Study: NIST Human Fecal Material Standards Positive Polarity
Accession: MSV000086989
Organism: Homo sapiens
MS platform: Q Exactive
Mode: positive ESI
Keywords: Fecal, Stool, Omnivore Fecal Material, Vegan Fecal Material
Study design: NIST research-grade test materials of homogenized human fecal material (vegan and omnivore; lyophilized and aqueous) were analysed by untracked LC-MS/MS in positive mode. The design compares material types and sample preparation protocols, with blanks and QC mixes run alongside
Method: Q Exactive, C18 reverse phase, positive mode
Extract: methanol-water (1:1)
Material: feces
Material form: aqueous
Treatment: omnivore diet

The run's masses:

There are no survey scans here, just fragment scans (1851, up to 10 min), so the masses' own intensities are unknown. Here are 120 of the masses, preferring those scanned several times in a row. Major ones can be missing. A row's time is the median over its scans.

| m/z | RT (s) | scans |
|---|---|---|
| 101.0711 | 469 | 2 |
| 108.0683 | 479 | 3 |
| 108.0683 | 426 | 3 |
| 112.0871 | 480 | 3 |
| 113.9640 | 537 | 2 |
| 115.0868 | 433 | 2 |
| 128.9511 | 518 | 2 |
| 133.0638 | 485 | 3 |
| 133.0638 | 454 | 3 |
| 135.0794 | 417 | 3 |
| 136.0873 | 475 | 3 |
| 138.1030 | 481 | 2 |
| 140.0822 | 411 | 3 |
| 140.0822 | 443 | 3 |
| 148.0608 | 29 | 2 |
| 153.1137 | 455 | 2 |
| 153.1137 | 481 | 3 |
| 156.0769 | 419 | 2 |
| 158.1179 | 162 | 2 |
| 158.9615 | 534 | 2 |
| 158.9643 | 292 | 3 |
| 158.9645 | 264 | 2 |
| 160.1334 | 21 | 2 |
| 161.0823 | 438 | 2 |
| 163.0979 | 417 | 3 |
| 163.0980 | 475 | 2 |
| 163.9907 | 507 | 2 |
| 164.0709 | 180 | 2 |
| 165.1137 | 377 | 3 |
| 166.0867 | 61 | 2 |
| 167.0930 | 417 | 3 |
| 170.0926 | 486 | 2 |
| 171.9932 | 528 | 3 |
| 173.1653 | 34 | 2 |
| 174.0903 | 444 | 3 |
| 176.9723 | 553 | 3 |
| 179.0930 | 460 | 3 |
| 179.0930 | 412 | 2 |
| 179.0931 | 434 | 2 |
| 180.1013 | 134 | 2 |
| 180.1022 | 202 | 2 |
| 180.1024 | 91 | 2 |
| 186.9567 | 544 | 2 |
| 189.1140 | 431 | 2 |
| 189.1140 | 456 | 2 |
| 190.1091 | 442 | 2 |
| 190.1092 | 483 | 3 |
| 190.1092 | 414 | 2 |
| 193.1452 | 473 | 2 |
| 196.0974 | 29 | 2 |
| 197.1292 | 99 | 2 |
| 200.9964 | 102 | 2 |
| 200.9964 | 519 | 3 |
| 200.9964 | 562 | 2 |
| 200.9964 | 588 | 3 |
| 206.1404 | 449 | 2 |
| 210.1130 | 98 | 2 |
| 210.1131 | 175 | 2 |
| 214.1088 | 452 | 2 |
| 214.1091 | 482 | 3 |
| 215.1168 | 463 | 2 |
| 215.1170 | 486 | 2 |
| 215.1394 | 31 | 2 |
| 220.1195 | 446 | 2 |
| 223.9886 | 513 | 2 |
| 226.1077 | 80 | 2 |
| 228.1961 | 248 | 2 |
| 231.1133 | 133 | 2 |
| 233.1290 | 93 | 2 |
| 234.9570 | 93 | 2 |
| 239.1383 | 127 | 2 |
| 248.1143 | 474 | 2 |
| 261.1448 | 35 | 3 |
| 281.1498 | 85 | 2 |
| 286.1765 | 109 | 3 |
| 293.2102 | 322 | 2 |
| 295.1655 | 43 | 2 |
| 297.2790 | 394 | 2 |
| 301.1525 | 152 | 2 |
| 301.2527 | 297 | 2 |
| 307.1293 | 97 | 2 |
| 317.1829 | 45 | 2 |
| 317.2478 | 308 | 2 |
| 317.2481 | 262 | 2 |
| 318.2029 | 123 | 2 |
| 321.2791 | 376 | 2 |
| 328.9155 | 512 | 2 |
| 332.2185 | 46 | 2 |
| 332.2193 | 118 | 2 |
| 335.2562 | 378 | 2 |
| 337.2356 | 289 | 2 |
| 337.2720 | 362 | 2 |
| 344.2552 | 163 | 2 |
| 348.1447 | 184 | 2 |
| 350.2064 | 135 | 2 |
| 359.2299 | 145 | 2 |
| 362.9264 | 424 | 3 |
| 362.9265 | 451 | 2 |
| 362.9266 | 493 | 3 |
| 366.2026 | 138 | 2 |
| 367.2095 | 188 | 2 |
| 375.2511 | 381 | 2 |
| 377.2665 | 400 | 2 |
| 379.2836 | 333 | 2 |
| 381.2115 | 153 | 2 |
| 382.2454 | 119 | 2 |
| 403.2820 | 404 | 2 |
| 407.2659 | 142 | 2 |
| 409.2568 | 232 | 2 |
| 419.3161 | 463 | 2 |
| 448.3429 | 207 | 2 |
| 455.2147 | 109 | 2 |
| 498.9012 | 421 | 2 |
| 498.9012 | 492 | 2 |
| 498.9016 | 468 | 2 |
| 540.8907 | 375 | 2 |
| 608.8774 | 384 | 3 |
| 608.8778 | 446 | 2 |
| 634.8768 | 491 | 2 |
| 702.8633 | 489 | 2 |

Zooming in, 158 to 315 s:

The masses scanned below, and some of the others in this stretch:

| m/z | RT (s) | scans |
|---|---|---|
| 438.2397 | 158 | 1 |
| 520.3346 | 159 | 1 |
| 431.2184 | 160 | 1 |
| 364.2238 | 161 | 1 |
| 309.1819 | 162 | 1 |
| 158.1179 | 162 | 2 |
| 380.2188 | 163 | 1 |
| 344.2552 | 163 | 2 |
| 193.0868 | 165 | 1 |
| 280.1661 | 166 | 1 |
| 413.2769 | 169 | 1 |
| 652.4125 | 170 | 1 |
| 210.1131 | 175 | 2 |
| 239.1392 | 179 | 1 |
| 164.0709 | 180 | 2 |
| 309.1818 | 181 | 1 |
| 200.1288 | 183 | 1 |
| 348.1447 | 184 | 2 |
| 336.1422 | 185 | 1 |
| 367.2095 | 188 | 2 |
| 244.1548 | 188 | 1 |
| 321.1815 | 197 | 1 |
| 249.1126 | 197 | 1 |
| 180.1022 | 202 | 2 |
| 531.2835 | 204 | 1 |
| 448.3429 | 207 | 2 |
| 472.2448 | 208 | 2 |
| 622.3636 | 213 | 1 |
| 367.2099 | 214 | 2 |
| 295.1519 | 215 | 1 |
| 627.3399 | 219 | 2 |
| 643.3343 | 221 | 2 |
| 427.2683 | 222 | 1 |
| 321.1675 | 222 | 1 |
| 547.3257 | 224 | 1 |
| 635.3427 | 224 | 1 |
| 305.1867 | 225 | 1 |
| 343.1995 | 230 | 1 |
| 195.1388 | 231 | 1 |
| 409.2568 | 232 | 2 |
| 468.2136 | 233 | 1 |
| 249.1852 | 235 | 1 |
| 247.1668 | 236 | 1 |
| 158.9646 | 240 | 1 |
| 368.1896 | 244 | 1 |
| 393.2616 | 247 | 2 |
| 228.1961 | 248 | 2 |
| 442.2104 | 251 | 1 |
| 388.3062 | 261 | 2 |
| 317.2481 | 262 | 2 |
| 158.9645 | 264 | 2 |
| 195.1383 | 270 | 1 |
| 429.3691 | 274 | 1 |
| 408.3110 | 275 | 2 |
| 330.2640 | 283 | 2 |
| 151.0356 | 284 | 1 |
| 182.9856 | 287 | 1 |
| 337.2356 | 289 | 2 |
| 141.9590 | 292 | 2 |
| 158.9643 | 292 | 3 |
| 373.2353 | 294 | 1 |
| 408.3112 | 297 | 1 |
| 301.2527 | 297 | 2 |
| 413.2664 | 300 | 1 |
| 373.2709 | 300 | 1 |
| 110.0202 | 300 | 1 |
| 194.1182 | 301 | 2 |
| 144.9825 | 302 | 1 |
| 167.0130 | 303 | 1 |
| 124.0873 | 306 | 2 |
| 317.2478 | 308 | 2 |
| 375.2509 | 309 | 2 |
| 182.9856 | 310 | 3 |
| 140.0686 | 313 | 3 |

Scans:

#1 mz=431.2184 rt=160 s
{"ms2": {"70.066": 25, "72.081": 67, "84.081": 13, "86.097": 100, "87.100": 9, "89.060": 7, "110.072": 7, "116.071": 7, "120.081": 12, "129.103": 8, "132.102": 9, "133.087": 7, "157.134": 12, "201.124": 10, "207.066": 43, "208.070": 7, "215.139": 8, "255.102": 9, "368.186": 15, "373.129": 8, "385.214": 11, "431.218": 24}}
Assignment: Composition C23H31N2O6+; not identified further.
Annotated peaks: 70.066: C4H8N+; 72.081: C4H10N+; 84.081: C5H10N+; 86.097: C5H12N+; 116.071: C5H10NO2+; 120.081: C8H10N+; 129.103: C6H13N2O+; 132.102: C6H14NO2+; 157.134: C8H17N2O+; 201.124: C9H17N2O3+; 207.066: C11H11O4+; 215.139: C10H19N2O3+; 255.102: C16H15O3+; 368.186: C22H26NO4+ (CH5NO2 lost); 385.214: C22H29N2O4+ (CH2O2 lost); 431.218: precursor

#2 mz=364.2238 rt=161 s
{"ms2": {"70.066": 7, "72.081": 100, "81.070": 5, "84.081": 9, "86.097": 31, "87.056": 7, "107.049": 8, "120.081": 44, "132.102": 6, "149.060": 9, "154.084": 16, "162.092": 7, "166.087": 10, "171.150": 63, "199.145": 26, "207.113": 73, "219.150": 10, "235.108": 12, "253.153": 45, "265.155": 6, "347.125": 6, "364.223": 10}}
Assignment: Likely formula C19H29N3O4 ([M+H]+, ion C19H30N3O4+). Likely class: Polypeptides.
Ranked candidates for C19H29N3O4 [M+H]+: Val-Val-Phe, CC(C)C(N)C(=O)NC(C(=O)NC(Cc1ccccc1)C(=O)O)C(C)C: 0.11; none of these: 0.89
Annotated peaks: 70.066: C4H8N+; 72.081: C4H10N+; 81.070: C6H9+; 84.081: C5H10N+; 86.097: C5H12N+; 87.056: C3H7N2O+; 107.049: C7H7O+; 120.081: C8H10N+; 132.102: C6H14NO2+; 149.060: C9H9O2+; 162.092: C10H12NO+; 166.087: C9H12NO2+; 171.150: C9H19N2O+; 199.145: C10H19N2O2+; 207.113: C11H15N2O2+; 219.150: C13H19N2O+; 235.108: C12H15N2O3+; 265.155: C14H21N2O3+ (C5H9NO lost); 364.223: precursor

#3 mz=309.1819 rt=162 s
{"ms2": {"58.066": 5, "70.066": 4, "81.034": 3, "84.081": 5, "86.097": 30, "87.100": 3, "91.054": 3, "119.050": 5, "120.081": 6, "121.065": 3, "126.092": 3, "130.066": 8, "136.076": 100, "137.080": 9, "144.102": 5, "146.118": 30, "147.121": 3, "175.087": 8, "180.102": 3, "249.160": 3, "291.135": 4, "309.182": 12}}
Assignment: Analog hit: H-Tyr-Leu-OH | CC(C)CC(NC(=O)C(N)Cc1ccc(O)cc1)C(=O)O | [M+H]+ | delta +14.0157 | +CH2. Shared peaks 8, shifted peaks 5. Likely C16H24N2O4, observed as [M+H]+. Treat the relationship as a lead only.
Annotated peaks: 70.066: C4H8N+; 84.081: C5H10N+; 86.097: C5H12N+; 91.054: C7H7+; 119.050: C8H7O+; 120.081: C8H10N+; 121.065: C8H9O+; 136.076: C8H10NO+; 144.102: C7H14NO2+; 146.118: C7H16NO2+; 180.102: C10H14NO2+; 249.160: C14H21N2O2+ (C2H4O2 lost); 309.182: precursor

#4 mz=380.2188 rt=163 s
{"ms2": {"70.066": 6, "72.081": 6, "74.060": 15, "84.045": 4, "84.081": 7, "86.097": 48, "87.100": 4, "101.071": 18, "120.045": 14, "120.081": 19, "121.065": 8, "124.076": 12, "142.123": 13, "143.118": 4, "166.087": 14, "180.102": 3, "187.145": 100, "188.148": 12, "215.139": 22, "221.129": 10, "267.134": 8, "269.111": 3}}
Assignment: Likely formula C19H29N3O5 ([M+H]+, ion C19H30N3O5+). Likely class: Polypeptides.
Ranked candidates for C19H29N3O5 [M+H]+: Thr-Ile-Phe, CCC(C)C(NC(=O)C(N)C(C)O)C(=O)NC(Cc1ccccc1)C(=O)O: 0.44; Thr-Leu-Phe, CC(C)CC(NC(=O)C(N)C(C)O)C(=O)NC(Cc1ccccc1)C(=O)O: 0.07; none of these: 0.49
Annotated peaks: 70.066: C4H8N+; 72.081: C4H10N+; 74.060: C3H8NO+; 84.045: C4H6NO+; 84.081: C5H10N+; 86.097: C5H12N+; 101.071: C4H9N2O+; 120.045: C7H6NO+; 120.081: C8H10N+; 121.065: C8H9O+; 124.076: C7H10NO+; 142.123: C8H16NO+; 143.118: C7H15N2O+; 166.087: C9H12NO2+; 187.145: C9H19N2O2+; 215.139: C10H19N2O3+; 221.129: C12H17N2O2+; 267.134: C13H19N2O4+

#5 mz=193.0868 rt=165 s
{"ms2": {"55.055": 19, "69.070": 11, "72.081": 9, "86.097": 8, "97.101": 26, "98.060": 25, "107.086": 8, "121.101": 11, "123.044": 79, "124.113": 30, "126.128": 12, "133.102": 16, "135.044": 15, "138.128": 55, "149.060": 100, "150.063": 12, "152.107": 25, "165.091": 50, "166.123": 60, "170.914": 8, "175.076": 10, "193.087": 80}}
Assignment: Tentative composition C11H13O3+. A better scan would help confirm this.
Annotated peaks: 55.055: C4H7+; 69.070: C5H9+; 107.086: C8H11+ (C3H2O3 lost); 121.101: C9H13+ (C2O3 lost); 123.044: C7H7O2+ (C4H6O lost); 135.044: C8H7O2+ (C3H6O lost); 149.060: C9H9O2+ (C2H4O lost); 165.091: C10H13O2+ (CO lost); 175.076: C11H11O2+ (H2O lost); 193.087: precursor

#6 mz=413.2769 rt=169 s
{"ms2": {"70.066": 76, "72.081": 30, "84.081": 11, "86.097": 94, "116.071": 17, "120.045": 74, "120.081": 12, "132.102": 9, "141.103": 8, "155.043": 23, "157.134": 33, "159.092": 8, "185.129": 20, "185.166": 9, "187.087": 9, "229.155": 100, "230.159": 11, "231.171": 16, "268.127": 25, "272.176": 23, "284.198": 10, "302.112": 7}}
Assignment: Likely formula C20H36N4O5 ([M+H]+, ion C20H37N4O5+). Likely class: Polypeptides.
Annotated peaks: 70.066: C4H8N+; 72.081: C4H10N+; 84.081: C5H10N+; 86.097: C5H12N+; 116.071: C5H10NO2+; 120.045: C7H6NO+; 120.081: C8H10N+; 132.102: C6H14NO2+; 141.103: C7H13N2O+; 157.134: C8H17N2O+; 159.092: C10H11N2+; 185.129: C9H17N2O2+; 185.166: C10H21N2O+; 187.087: C11H11N2O+; 229.155: C11H21N2O3+; 231.171: C11H23N2O3+; 284.198: C14H26N3O3+

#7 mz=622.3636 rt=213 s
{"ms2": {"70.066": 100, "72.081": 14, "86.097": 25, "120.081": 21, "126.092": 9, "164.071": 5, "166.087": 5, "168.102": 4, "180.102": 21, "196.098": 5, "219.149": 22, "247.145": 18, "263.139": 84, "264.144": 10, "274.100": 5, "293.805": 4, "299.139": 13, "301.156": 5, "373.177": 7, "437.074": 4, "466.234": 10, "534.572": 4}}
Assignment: Tentative composition C34H48N5O6+.
Annotated peaks: 70.066: C4H8N+; 72.081: C4H10N+; 86.097: C5H12N+; 120.081: C8H10N+; 126.092: C7H12NO+; 164.071: C9H10NO2+; 166.087: C9H12NO2+; 168.102: C9H14NO2+; 180.102: C10H14NO2+; 196.098: C10H14NO3+; 219.149: C13H19N2O+; 247.145: C14H19N2O2+; 263.139: C14H19N2O3+; 299.139: C17H19N2O3+; 301.156: C17H21N2O3+; 373.177: C20H25N2O5+; 466.234: C26H32N3O5+

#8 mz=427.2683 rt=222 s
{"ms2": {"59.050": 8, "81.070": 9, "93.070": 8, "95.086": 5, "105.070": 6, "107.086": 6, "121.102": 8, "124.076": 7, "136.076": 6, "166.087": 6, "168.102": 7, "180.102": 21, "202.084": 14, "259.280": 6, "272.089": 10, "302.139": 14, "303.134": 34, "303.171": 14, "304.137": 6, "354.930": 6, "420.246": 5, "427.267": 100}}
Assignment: Small ions: 136.076 C8H10NO+, 124.076 C7H10NO+, 121.102 C9H13+, 107.086 C8H11+, 105.070 C8H9+, 95.086 C7H11+, 93.070 C7H9+, 81.070 C6H9+, 59.050 C3H7O+.

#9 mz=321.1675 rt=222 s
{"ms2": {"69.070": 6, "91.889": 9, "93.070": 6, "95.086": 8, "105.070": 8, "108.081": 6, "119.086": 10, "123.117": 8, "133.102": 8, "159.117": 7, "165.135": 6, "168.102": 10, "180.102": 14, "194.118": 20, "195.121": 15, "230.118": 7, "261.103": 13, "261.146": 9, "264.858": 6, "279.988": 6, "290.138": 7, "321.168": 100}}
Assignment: Precursor loses C2H4O2 to 261.146. Small ions: 159.117 C12H15+, 133.102 C10H13+, 123.117 C9H15+, 119.086 C9H11+, 108.081 C7H10N+, 105.070 C8H9+, 95.086 C7H11+, 93.070 C7H9+, 69.070 C5H9+.

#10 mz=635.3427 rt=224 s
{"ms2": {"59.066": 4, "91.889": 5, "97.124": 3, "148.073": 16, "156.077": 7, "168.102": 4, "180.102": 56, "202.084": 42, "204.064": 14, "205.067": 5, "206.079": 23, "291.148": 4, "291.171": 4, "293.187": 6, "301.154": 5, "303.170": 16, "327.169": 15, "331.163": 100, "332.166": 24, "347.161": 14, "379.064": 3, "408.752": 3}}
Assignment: Tentative composition C33H48N4NaO7+.
Annotated peaks: 148.073: C7H11NNaO+; 156.077: C6H10N3O2+; 168.102: C9H14NO2+; 180.102: C10H14NO2+; 202.084: C10H13NNaO2+; 204.064: C9H11NNaO3+; 206.079: C9H13NNaO3+; 291.148: C17H20N2NaO+; 293.187: C16H25N2O3+; 301.154: C15H22N2NaO3+; 303.170: C17H23N2O3+; 327.169: C17H24N2NaO3+; 347.161: C18H23N2O5+

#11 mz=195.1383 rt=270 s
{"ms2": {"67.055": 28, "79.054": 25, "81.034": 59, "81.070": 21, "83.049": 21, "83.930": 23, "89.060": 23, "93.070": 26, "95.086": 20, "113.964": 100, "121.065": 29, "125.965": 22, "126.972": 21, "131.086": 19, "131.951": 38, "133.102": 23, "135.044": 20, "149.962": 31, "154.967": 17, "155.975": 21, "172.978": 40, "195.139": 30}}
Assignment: Likely formula C12H18O2 ([M+H]+, ion C12H19O2+).

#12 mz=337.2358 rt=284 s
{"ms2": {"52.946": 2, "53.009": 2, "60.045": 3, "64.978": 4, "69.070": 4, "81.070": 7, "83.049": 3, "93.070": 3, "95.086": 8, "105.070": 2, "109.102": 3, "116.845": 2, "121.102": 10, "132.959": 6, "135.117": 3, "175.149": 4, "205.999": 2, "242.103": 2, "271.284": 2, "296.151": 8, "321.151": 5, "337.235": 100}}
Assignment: Likely formula C18H34O4 ([M+Na]+, ion C18H34NaO4+). Another ion of the same compound would help confirm this.
Annotated peaks: 69.070: C5H9+; 81.070: C6H9+; 83.049: C5H7O+; 93.070: C7H9+; 95.086: C7H11+; 105.070: C8H9+; 109.102: C8H13+; 121.102: C9H13+; 135.117: C10H15+; 175.149: C13H19+; 337.235: precursor

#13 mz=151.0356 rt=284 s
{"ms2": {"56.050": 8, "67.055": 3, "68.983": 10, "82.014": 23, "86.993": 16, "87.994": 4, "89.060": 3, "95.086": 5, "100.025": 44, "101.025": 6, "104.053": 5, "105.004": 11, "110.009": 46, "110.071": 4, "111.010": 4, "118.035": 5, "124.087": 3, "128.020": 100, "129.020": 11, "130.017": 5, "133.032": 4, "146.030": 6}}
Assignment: Probably not a sample metabolite as such: magnesium adduct ion, MgC5H7N2O2+.

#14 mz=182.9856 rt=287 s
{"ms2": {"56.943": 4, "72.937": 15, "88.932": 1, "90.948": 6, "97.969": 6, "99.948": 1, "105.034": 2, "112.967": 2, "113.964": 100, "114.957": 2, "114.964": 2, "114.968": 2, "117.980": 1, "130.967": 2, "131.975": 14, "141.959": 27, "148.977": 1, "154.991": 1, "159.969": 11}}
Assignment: Reads as inorganic or metal-containing ion.

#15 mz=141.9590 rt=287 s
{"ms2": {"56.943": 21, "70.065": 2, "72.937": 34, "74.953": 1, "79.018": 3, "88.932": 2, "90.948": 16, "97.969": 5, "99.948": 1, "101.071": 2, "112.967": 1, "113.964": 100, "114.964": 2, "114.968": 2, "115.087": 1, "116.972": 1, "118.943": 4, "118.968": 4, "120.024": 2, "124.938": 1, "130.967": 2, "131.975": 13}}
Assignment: Reads as inorganic or metal-containing ion.

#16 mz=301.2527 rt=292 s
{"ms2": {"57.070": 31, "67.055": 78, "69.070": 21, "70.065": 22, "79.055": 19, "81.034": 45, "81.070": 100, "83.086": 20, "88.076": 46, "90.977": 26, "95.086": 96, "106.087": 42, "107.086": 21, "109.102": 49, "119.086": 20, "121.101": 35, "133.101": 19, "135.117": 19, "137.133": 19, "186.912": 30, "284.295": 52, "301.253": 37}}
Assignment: Small ions: 137.133 C10H17+, 135.117 C10H15+, 133.101 C10H13+, 121.101 C9H13+, 119.086 C9H11+, 109.102 C8H13+, 107.086 C8H11+, 95.086 C7H11+, 88.076 C4H10NO+, 83.086 C6H11+, 81.070 C6H9+, 81.034 C5H5O+, 79.055 C6H7+, 70.065 C4H8N+, 69.070 C5H9+, 67.055 C5H7+, 57.070 C4H9+.

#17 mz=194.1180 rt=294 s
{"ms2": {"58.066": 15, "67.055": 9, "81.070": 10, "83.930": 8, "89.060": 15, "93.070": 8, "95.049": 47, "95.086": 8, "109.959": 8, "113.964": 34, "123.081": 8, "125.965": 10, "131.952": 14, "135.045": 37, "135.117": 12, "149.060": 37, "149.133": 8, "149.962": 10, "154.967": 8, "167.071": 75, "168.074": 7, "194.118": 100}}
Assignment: Likely formula C11H15NO2 ([M+H]+, ion C11H16NO2+).
Annotated peaks: 58.066: C3H8N+; 67.055: C5H7+; 81.070: C6H9+; 93.070: C7H9+; 95.049: C6H7O+ (C5H9NO lost); 95.086: C7H11+ (C4H5NO2 lost); 123.081: C8H11O+ (C3H5NO lost); 135.045: C8H7O2+ (C3H9N lost); 135.117: C10H15+ (CHNO2 lost); 149.060: C9H9O2+ (C2H7N lost); 194.118: precursor

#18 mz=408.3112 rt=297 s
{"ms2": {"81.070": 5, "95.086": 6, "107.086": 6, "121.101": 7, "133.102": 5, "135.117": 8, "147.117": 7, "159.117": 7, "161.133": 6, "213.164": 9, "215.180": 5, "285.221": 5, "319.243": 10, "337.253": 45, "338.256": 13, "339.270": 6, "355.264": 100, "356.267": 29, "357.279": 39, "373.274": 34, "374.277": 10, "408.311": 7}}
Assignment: Tentatively 7alpha-hydroxy-3-oxo-5beta-cholan-24-oate, CC(CCC(=O)O)C1CCC2C3C(O)CC4CC(=O)CCC4(C)C3CCC12C or a related isomer (C24H38O4, [M+NH4]+). Likely class: Steroids and steroid derivatives.
Ranked candidates for C24H38O4 [M+NH4]+: 7alpha-hydroxy-3-oxo-5beta-cholan-24-oate, CC(CCC(=O)O)C1CCC2C3C(O)CC4CC(=O)CCC4(C)C3CCC12C: 0.42; 12alpha-hydroxy-3-oxo-5beta-cholan-24-oate, CC(CCC(=O)O)C1CCC2C3CCC4CC(=O)CCC4(C)C3CC(O)C12C: 0.24; 3beta-Hydroxy-11-oxo-5beta-cholan-24-oic Acid, CC(CCC(=O)O)C1CCC2C3CCC4CC(O)CCC4(C)C3C(=O)CC12C: 0.06; CC(CCC(=O)O)C1CCC2C3CC(=O)C4CC(O)CCC4(C)C3CCC12C: 0.05; none of these: 0.23
Annotated peaks: 81.070: C6H9+; 95.086: C7H11+; 107.086: C8H11+; 121.101: C9H13+; 133.102: C10H13+; 135.117: C10H15+; 147.117: C11H15+; 159.117: C12H15+; 161.133: C12H17+; 213.164: C16H21+; 215.180: C16H23+; 319.243: C24H31+; 337.253: C24H33O+; 355.264: C24H35O2+ (2 H2O + NH3 lost); 373.274: C24H37O3+ (H2O + NH3 lost); 408.311: precursor

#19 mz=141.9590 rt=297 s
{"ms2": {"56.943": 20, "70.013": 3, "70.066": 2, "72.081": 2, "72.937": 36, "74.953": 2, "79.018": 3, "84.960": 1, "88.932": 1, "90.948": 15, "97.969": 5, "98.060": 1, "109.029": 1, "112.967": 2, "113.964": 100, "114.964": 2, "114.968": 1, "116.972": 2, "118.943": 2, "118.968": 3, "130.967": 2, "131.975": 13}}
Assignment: Reads as inorganic or metal-containing ion.

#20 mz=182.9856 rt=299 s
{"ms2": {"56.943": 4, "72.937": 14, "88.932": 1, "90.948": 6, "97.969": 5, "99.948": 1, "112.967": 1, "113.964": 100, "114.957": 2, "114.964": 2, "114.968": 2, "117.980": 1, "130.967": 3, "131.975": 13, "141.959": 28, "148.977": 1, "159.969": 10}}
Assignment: Reads as inorganic or metal-containing ion.

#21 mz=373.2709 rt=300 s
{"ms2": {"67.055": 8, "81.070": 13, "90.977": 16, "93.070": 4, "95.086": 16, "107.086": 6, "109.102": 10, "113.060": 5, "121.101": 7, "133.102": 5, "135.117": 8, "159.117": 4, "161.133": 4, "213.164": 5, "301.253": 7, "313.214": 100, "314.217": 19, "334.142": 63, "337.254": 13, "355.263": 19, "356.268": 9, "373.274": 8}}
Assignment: Small ions: 135.117 C10H15+, 133.102 C10H13+, 121.101 C9H13+, 113.060 C6H9O2+, 109.102 C8H13+, 107.086 C8H11+, 95.086 C7H11+, 81.070 C6H9+, 67.055 C5H7+.

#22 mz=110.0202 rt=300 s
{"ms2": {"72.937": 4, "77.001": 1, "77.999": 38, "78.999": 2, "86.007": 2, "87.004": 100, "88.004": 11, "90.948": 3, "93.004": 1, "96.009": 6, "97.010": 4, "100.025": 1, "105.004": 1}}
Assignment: Reads as inorganic or metal-containing ion. A better scan would help confirm this.

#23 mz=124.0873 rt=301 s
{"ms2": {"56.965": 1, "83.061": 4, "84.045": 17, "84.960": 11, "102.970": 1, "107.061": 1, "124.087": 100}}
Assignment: Tentative composition C6H10N3+.

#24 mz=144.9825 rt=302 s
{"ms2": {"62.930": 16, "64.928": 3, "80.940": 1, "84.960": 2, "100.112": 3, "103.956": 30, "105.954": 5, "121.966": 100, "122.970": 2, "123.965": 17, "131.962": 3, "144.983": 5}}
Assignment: Reads as inorganic or metal-containing ion.

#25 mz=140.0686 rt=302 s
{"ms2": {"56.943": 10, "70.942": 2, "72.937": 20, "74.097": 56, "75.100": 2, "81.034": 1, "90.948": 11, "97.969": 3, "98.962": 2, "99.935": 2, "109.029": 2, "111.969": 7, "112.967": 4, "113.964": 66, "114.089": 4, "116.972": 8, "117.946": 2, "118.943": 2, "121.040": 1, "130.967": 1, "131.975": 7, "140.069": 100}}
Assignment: Reads as inorganic or metal-containing ion. A better scan would help confirm this.

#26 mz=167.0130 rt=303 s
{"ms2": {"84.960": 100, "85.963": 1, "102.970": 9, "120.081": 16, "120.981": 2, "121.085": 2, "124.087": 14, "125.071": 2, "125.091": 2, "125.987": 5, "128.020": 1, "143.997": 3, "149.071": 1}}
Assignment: Probably not a sample metabolite as such: calcium adduct ion, CaC5H7N2O2+.

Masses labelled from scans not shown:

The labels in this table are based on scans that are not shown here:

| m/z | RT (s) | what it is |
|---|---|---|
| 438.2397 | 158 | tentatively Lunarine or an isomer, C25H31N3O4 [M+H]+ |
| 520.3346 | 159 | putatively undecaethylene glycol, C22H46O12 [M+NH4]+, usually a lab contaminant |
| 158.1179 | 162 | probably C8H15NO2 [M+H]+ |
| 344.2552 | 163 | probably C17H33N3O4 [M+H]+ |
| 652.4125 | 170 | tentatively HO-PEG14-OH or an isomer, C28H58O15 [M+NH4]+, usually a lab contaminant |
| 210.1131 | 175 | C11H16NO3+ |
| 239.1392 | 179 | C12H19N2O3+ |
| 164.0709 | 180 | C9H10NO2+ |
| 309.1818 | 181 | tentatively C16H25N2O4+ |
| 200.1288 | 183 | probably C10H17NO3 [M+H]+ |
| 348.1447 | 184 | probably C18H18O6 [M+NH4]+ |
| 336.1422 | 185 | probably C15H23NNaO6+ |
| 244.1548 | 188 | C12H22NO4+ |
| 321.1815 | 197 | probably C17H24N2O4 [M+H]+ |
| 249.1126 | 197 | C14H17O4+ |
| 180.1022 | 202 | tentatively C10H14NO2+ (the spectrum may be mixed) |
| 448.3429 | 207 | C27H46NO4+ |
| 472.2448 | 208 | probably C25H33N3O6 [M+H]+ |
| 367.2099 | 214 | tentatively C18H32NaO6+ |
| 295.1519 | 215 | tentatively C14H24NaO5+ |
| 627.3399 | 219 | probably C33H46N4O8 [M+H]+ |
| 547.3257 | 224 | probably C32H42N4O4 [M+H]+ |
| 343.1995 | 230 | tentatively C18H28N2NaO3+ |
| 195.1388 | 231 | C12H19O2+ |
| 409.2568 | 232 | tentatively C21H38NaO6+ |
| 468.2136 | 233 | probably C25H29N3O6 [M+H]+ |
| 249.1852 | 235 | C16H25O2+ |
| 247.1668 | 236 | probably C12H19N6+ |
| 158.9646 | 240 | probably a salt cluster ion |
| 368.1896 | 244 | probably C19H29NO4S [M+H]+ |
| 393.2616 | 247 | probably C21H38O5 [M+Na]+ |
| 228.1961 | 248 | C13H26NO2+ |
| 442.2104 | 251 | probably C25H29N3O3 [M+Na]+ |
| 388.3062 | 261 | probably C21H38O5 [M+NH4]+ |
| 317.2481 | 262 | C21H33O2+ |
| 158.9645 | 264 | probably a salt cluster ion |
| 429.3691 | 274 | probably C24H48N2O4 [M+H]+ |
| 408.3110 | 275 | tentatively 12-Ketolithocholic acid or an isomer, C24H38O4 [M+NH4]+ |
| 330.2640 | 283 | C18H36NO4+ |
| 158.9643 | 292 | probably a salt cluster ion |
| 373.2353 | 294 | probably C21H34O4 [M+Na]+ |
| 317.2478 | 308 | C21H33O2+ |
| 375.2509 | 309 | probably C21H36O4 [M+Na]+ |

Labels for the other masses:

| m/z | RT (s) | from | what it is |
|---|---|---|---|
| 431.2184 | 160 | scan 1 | C23H31N2O6+ |
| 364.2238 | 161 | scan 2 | probably C19H29N3O4 [M+H]+ |
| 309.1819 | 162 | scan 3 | probably C16H24N2O4 [M+H]+ |
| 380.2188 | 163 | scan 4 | probably C19H29N3O5 [M+H]+ |
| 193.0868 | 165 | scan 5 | tentatively C11H13O3+ |
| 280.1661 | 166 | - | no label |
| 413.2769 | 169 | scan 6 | probably C20H36N4O5 [M+H]+ |
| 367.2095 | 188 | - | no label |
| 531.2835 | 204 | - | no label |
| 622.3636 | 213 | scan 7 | tentatively C34H48N5O6+ |
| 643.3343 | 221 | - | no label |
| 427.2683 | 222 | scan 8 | no label |
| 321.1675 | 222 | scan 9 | no label |
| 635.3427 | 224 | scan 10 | tentatively C33H48N4NaO7+ |
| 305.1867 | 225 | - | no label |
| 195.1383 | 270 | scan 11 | probably C12H18O2 [M+H]+ |
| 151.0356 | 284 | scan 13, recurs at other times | probably a magnesium adduct ion (perhaps background, or a peak's tail) |
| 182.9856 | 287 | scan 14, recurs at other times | probably an inorganic or metal-containing ion (perhaps background, or a peak's tail) |
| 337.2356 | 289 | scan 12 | probably C18H34O4 [M+Na]+ |
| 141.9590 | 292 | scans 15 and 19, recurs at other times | probably an inorganic or metal-containing ion (perhaps background, or a peak's tail) |
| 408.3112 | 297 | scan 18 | tentatively 7alpha-hydroxy-3-oxo-5beta-cholan-24-oate or an isomer, C24H38O4 [M+NH4]+ |
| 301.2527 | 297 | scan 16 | no label |
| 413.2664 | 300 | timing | probably [M+Na]+ of the molecule that gives 408.3112 (tentatively 7alpha-hydroxy-3-oxo-5beta-cholan-24-oate or an isomer) |
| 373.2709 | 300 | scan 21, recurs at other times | no label (perhaps background, or a peak's tail) |
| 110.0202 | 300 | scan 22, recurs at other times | probably an inorganic or metal-containing ion (perhaps background, or a peak's tail) |
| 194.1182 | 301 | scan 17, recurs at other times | probably C11H15NO2 [M+H]+ (perhaps background, or a peak's tail) |
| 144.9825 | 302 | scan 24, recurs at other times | probably an inorganic or metal-containing ion (perhaps background, or a peak's tail) |
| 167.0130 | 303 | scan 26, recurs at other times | probably a calcium adduct ion (perhaps background, or a peak's tail) |
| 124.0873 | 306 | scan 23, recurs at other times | tentatively C6H10N3+ (perhaps background, or a peak's tail) |
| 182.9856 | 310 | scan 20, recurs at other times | probably an inorganic or metal-containing ion (perhaps background, or a peak's tail) |
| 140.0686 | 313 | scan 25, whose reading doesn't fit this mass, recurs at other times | no label (perhaps background, or a peak's tail) |

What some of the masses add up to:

- At 297 s, 2 masses probably come from one molecule, tentatively 7alpha-hydroxy-3-oxo-5beta-cholan-24-oate or an isomer (C24H38O4): 408.3112 [M+NH4]+ and 413.2664 [M+Na]+.